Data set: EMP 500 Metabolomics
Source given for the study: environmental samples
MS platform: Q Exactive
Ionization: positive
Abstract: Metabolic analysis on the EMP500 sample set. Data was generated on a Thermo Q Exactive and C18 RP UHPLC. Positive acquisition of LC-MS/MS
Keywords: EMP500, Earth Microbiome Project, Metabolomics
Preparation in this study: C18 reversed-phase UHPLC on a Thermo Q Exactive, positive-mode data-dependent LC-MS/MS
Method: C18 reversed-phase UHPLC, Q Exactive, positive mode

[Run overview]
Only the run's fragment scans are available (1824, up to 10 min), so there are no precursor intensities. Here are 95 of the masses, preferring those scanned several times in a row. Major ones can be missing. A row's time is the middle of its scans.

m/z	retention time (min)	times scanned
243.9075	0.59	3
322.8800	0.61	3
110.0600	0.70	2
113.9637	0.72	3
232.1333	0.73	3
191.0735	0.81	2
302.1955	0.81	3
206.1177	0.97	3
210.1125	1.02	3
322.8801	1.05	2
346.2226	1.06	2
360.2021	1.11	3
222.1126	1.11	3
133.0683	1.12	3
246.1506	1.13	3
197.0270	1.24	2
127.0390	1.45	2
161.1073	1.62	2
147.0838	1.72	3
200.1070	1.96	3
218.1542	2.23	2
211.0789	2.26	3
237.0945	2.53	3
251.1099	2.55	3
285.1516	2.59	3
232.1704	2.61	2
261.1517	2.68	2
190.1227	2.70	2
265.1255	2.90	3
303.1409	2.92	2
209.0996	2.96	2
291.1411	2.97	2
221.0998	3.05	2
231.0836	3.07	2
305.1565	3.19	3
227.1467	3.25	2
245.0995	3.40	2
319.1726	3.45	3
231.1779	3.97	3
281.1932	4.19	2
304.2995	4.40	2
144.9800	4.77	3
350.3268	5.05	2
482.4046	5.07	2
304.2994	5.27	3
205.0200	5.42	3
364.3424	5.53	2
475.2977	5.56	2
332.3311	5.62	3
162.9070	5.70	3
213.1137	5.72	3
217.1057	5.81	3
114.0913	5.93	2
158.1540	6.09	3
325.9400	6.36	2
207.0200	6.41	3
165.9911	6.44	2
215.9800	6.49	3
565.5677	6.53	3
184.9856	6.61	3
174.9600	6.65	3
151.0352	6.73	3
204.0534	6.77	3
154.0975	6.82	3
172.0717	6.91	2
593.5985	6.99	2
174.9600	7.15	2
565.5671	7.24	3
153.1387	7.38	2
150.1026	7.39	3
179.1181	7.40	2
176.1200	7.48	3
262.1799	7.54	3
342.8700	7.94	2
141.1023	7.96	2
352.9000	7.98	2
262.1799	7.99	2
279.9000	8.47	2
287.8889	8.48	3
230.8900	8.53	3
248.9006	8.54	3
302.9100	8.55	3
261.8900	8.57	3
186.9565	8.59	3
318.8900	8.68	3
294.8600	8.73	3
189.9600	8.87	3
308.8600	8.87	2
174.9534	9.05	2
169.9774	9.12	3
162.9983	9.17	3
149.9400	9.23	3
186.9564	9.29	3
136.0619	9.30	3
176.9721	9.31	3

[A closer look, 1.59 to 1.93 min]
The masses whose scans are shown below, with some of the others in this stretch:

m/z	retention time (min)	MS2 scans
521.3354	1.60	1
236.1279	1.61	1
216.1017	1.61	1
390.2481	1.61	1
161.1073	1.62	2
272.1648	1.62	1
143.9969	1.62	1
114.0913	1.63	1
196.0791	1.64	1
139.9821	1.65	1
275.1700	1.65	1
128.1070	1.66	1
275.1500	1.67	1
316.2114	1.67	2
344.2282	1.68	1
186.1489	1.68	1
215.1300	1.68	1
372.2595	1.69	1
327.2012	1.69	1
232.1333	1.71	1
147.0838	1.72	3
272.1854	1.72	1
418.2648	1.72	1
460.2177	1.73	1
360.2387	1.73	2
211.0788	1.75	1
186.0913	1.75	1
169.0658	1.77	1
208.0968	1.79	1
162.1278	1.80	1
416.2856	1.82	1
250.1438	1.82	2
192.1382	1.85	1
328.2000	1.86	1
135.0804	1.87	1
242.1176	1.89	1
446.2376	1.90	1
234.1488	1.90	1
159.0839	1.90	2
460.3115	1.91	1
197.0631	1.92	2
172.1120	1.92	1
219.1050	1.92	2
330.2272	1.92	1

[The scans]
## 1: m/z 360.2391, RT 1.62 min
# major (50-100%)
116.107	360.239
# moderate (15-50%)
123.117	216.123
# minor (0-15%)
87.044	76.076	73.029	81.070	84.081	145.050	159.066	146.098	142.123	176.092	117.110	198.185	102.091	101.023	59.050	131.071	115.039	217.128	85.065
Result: Likely formula C18H33NO6 ([M+H]+, ion C18H34NO6+).
Annotated peaks: 73.029 C3H5O2+ | 76.076 C3H10NO+ | 81.070 C6H9+ | 84.081 C5H10N+ | 87.044 C4H7O2+ | 116.107 C6H14NO+ | 123.117 C9H15+ | 145.050 C6H9O4+ | 159.066 C7H11O4+ | 216.123 C10H18NO4+ (C8H16O2 lost) | 360.239 C18H34NO6+ precursor

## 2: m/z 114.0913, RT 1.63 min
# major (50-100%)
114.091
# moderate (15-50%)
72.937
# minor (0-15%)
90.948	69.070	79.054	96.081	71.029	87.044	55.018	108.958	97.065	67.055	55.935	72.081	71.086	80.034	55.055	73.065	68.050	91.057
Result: Likely formula C6H11NO ([M+H]+, ion C6H12NO+).

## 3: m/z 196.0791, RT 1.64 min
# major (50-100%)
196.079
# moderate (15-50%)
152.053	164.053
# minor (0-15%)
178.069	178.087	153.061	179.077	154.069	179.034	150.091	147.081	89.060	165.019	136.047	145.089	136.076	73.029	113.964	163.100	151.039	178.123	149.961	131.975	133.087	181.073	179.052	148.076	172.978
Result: Likely formula C10H13NOS ([M+H]+, ion C10H14NOS+).
Annotated peaks: 136.076 C8H10NO+ (C2H4S lost) | 147.081 C10H11O+ (H3NS lost) | 150.091 C9H12NO+ (CH2S lost) | 152.053 C8H10NS+ (C2H4O lost) | 153.061 C8H11NS+• | 154.069 C8H12NS+ (C2H2O lost) | 164.053 C9H10NS+ (CH4O lost) | 178.069 C10H12NS+ (H2O lost) | 179.052 C10H11OS+ (NH3 lost) | 179.077 C10H13NS+• | 196.079 C10H14NOS+ precursor

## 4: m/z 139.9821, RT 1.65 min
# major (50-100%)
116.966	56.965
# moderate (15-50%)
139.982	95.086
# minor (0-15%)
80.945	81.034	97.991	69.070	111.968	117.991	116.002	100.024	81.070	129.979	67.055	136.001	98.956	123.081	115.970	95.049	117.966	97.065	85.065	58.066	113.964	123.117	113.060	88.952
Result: Reads as inorganic or metal-containing ion.

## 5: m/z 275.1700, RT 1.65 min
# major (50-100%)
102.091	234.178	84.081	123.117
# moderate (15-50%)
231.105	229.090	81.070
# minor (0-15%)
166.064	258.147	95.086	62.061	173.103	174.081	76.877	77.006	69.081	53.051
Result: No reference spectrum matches. No formula scored well. By mass alone: 173.103 C6H13N4O2+, 84.081 C5H10N+, 62.061 C2H8NO+.

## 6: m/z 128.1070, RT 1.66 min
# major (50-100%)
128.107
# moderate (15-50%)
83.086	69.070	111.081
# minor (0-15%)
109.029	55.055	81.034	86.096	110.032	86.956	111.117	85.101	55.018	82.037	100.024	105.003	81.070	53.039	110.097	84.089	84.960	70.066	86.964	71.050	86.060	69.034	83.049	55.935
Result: The ion is C7H14NO+.
Annotated peaks: 55.018 C3H3O+ (C4H11N lost) | 55.055 C4H7+ (C3H7NO lost) | 69.070 C5H9+ (C2H5NO lost) | 83.086 C6H11+ (CH3NO lost) | 85.101 C6H13+ (HNCO lost) | 86.096 C5H12N+ (C2H2O lost) | 111.081 C7H11O+ (NH3 lost) | 128.107 C7H14NO+ precursor

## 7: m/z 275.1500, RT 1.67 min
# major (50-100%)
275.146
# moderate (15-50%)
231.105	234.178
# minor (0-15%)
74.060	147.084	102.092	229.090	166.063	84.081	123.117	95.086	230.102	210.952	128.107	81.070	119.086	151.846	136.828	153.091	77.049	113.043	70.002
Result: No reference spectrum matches. No formula scored well. Precursor loses C6H12O6 to 95.086. By mass alone: 123.117 C9H15+, 102.092 C5H12NO+, 95.086 C7H11+, 84.081 C5H10N+, 81.070 C6H9+, 74.060 C3H8NO+.

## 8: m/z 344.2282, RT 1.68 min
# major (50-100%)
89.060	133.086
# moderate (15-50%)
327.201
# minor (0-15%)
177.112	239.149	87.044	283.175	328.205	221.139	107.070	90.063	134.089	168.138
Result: C14H30O8, seen as [M+NH4]+; assigned to heptaethylene glycol, OCCOCCOCCOCCOCCOCCOCCO.
Annotated peaks: 89.060 C4H9O2+ (piece *CCOCCO) | 133.086 C6H13O3+ (piece *CCOCCOCCO) | 177.112 C8H17O4+ (piece *CCOCCOCCOCCO) | 327.201 C14H31O8+ (NH3 lost)
Possible structures for C14H30O8 [M+NH4]+ (probability): heptaethylene glycol, OCCOCCOCCOCCOCCOCCOCCO, p=0.96 | not listed, p=0.04

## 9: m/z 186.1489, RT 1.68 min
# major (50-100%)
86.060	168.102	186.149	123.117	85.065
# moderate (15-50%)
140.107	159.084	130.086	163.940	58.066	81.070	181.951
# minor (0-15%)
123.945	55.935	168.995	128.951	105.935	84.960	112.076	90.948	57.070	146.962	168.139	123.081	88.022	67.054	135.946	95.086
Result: The ion is C10H20NO2+.
Annotated peaks: 57.070 C4H9+ (C6H11NO2 lost) | 58.066 C3H8N+ (C7H12O2 lost) | 67.054 C5H7+ (C5H13NO2 lost) | 81.070 C6H9+ (C4H11NO2 lost) | 85.065 C5H9O+ (C5H11NO lost) | 86.060 C4H8NO+ (C6H12O lost) | 95.086 C7H11+ (C3H9NO2 lost) | 112.076 C6H10NO+ (C4H10O lost) | 123.081 C8H11O+ | 123.117 C9H15+ (CH5NO2 lost) | 130.086 C6H12NO2+ (C4H8 lost) | 140.107 C8H14NO+ (C2H6O lost) | 168.139 C10H18NO+ (H2O lost) | 186.149 C10H20NO2+ precursor

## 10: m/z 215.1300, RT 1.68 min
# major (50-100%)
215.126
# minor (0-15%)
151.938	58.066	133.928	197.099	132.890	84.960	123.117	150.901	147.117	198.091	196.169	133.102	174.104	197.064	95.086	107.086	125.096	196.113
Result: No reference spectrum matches. No formula scored well. By mass alone: 147.117 C11H15+, 123.117 C9H15+, 107.086 C8H11+, 95.086 C7H11+, 58.066 C3H8N+.

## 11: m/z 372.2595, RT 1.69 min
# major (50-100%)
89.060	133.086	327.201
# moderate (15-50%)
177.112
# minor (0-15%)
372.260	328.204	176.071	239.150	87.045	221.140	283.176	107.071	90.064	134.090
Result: Likely formula C16H34O8 ([M+NH4]+, ion C16H38NO8+).
Annotated peaks: 89.060 C4H9O2+ | 133.086 C6H13O3+ | 177.112 C8H17O4+ | 239.150 C10H23O6+ (C6H15NO2 lost) | 327.201 C14H31O8+ (C2H7N lost) | 372.260 C16H38NO8+ precursor
Possible structures for C16H34O8 [M+NH4]+ (probability): CCOCCOCCOCCOCCOCCOCCOCCO, p=0.20 | not listed, p=0.80

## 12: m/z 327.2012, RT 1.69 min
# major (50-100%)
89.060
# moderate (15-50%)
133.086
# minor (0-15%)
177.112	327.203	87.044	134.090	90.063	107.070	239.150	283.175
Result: Comes out with scan 8, and together they fit one molecule, C14H30O8, as [M+NH4]+ there and [M+H]+ here. That would make the ion C14H31O8+.
Annotated peaks: 89.060 C4H9O2+ | 133.086 C6H13O3+ (C8H18O5 lost) | 177.112 C8H17O4+ (C6H14O4 lost) | 327.203 C14H31O8+ precursor

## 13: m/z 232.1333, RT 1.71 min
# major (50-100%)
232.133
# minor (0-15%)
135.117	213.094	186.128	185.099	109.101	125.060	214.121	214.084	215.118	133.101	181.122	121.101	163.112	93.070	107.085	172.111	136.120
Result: The ion is C14H18NO2+.
Annotated peaks: 93.070 C7H9+ (C7H9NO2 lost) | 107.085 C8H11+ (C6H7NO2 lost) | 109.101 C8H13+ (C6H5NO2 lost) | 121.101 C9H13+ (C5H5NO2 lost) | 125.060 C7H9O2+ (C7H9N lost) | 133.101 C10H13+ (C4H5NO2 lost) | 135.117 C10H15+ (C4H3NO2 lost) | 163.112 C11H15O+ (C3H3NO lost) | 186.128 C13H16N+ (CH2O2 lost) | 232.133 C14H18NO2+ precursor

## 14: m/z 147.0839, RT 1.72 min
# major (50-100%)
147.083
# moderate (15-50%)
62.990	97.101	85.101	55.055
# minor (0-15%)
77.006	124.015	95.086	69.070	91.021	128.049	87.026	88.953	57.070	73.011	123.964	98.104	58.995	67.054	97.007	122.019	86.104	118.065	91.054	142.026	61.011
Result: Likely formula C7H14OS ([M+H]+, ion C7H15OS+).
Annotated peaks: 55.055 C4H7+ (C3H8OS lost) | 57.070 C4H9+ (C3H6OS lost) | 62.990 CH3OS+ (C6H12 lost) | 69.070 C5H9+ (C2H6OS lost) | 73.011 C3H5S+ (C4H10O lost) | 77.006 C2H5OS+ (C5H10 lost) | 85.101 C6H13+ (CH2OS lost) | 87.026 C4H7S+ (C3H8O lost) | 91.021 C3H7OS+ (C4H8 lost) | 95.086 C7H11+ | 97.101 C7H13+ (H2OS lost) | 147.083 C7H15OS+ precursor

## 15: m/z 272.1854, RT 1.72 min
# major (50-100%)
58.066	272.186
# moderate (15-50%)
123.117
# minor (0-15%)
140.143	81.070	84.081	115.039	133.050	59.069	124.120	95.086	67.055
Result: Likely formula C14H25NO4 ([M+H]+, ion C14H26NO4+).
Annotated peaks: 58.066 C3H8N+ | 81.070 C6H9+ (C8H17NO4 lost) | 84.081 C5H10N+ (C9H16O4 lost) | 115.039 C5H7O3+ (C9H19NO lost) | 123.117 C9H15+ (C5H11NO4 lost) | 140.143 C9H18N+ (C5H8O4 lost) | 272.186 C14H26NO4+ precursor
Possible structures for C14H25NO4 [M+H]+ (probability): COC(=O)CCC(=O)OC1CC(C)(C)NC(C)(C)C1, p=0.25 | CC1(C)CC(OC(=O)CCCC(=O)O)CC(C)(C)N1, p=0.23 | CC(CC(=O)OC1CC(C)(C)NC(C)(C)C1)C(=O)O, p=0.04 | not listed, p=0.48

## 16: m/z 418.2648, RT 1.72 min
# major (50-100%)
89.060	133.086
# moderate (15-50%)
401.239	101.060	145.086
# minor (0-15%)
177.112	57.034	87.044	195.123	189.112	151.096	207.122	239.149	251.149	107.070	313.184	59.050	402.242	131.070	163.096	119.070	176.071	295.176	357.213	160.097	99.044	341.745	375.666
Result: Likely formula C17H36O10 ([M+NH4]+, ion C17H40NO10+).
Annotated peaks: 57.034 C3H5O+ | 87.044 C4H7O2+ | 89.060 C4H9O2+ | 101.060 C5H9O2+ | 133.086 C6H13O3+ | 145.086 C7H13O3+ | 151.096 C6H15O4+ | 177.112 C8H17O4+ | 189.112 C9H17O4+ | 195.123 C8H19O5+ | 207.122 C9H19O5+ | 239.149 C10H23O6+ (C7H17NO4 lost) | 401.239 C17H37O10+ (NH3 lost)
Possible structures for C17H36O10 [M+NH4]+ (probability): OCCOCCOCCOCCOCCOCC(O)COCCOCCO (in silico), p=0.08 | OCCOCCOCCOCCOCC(O)COCCOCCOCCO (in silico), p=0.07 | not listed, p=0.85

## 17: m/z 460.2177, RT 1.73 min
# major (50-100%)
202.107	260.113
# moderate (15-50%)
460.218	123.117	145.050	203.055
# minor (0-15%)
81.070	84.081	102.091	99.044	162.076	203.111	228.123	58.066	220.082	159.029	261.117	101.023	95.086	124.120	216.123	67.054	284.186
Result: Ion formula probably C21H34NO10+.
Annotated peaks: 81.070 C6H9+ | 84.081 C5H10N+ | 99.044 C5H7O2+ | 102.091 C5H12NO+ | 123.117 C9H15+ | 145.050 C6H9O4+ | 162.076 C6H12NO4+ | 202.107 C9H16NO4+ | 203.055 C8H11O6+ | 260.113 C11H18NO6+ | 460.218 C21H34NO10+ precursor
Possible structures for C21H33NO10 [M+H]+ (probability): CC1(C)CC(OC(=O)CCC(=O)O)CC(C)(C)N1CCOC(=O)CCC(=O)OCC(=O)O (in silico), p=0.11 | not listed, p=0.89

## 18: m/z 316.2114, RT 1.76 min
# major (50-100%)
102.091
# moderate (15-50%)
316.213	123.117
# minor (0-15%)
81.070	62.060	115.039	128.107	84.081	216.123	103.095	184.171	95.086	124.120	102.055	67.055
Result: Likely formula C16H29NO5 ([M+H]+, ion C16H30NO5+).
Annotated peaks: 62.060 C2H8NO+ | 81.070 C6H9+ | 102.091 C5H12NO+ | 115.039 C5H7O3+ | 123.117 C9H15+ (C7H15NO5 lost) | 316.213 C16H30NO5+ precursor
Possible structures for C16H29NO5 [M+H]+ (probability): COC(=O)CCC(=O)OCCN1C(C)(C)CC(O)CC1(C)C, p=0.11 | CC1(C)CC(OC(=O)CCCC(=O)O)CC(C)(C)N1CCO (in silico), p=0.03 | COC(=O)CCC(=O)OC1CC(C)(C)N(CCO)C(C)(C)C1 (in silico), p=0.03 | not listed, p=0.83

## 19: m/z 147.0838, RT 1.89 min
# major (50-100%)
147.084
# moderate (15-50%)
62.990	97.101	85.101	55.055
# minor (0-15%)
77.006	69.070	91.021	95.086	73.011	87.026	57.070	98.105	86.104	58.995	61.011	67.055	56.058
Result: Likely formula C7H14OS ([M+H]+, ion C7H15OS+).
Annotated peaks: 55.055 C4H7+ (C3H8OS lost) | 57.070 C4H9+ (C3H6OS lost) | 62.990 CH3OS+ (C6H12 lost) | 69.070 C5H9+ (C2H6OS lost) | 73.011 C3H5S+ (C4H10O lost) | 77.006 C2H5OS+ (C5H10 lost) | 85.101 C6H13+ (CH2OS lost) | 87.026 C4H7S+ (C3H8O lost) | 91.021 C3H7OS+ (C4H8 lost) | 95.086 C7H11+ | 97.101 C7H13+ (H2OS lost) | 147.084 C7H15OS+ precursor

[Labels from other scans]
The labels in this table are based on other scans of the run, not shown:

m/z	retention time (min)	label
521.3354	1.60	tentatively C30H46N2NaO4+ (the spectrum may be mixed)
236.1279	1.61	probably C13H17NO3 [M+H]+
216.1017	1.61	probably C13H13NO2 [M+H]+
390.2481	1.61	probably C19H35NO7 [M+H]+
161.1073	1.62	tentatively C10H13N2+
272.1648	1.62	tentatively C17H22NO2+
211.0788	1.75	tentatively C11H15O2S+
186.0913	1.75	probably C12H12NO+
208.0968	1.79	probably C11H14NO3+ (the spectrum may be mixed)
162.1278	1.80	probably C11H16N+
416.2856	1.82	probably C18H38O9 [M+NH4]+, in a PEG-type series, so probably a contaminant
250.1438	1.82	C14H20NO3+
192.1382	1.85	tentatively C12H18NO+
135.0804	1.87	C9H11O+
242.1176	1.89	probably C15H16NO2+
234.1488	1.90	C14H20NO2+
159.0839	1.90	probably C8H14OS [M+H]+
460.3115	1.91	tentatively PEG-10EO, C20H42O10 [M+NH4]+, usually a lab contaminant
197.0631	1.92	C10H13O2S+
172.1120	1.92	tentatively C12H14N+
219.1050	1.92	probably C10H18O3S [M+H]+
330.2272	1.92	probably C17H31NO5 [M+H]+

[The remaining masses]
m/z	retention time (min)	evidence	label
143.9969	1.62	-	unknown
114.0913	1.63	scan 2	probably C6H11NO [M+H]+
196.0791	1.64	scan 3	probably C10H13NOS [M+H]+
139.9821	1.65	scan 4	probably an inorganic or metal-containing ion
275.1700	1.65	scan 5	unknown
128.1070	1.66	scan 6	C7H14NO+
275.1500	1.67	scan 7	unknown
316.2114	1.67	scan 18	probably C16H29NO5 [M+H]+
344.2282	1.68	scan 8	heptaethylene glycol, C14H30O8 [M+NH4]+, usually a lab contaminant
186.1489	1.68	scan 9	C10H20NO2+
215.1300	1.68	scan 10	unknown
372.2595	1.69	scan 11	probably C16H34O8 [M+NH4]+, in a PEG-type series, so probably a contaminant
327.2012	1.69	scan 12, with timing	probably [M+H]+ of the molecule that gives 344.2282 (heptaethylene glycol), usually a lab contaminant
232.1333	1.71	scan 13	C14H18NO2+
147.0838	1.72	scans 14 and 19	probably C7H14OS [M+H]+
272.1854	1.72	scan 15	probably C14H25NO4 [M+H]+
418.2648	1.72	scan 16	probably C17H36O10 [M+NH4]+
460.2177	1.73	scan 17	tentatively C21H34NO10+
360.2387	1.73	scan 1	probably C18H33NO6 [M+H]+
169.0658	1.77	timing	probably [M+Na]+ of the molecule that gives 147.0838 (C7H14OS)
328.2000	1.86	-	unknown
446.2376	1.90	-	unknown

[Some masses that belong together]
- At 1.68 min, 2 masses probably come from one molecule, heptaethylene glycol (C14H30O8), usually a lab contaminant: 344.2282 [M+NH4]+ and 327.2012 [M+H]+.
- At 1.72 min, 2 masses probably come from one molecule, C7H14OS: 147.0838 [M+H]+ and 169.0658 [M+Na]+.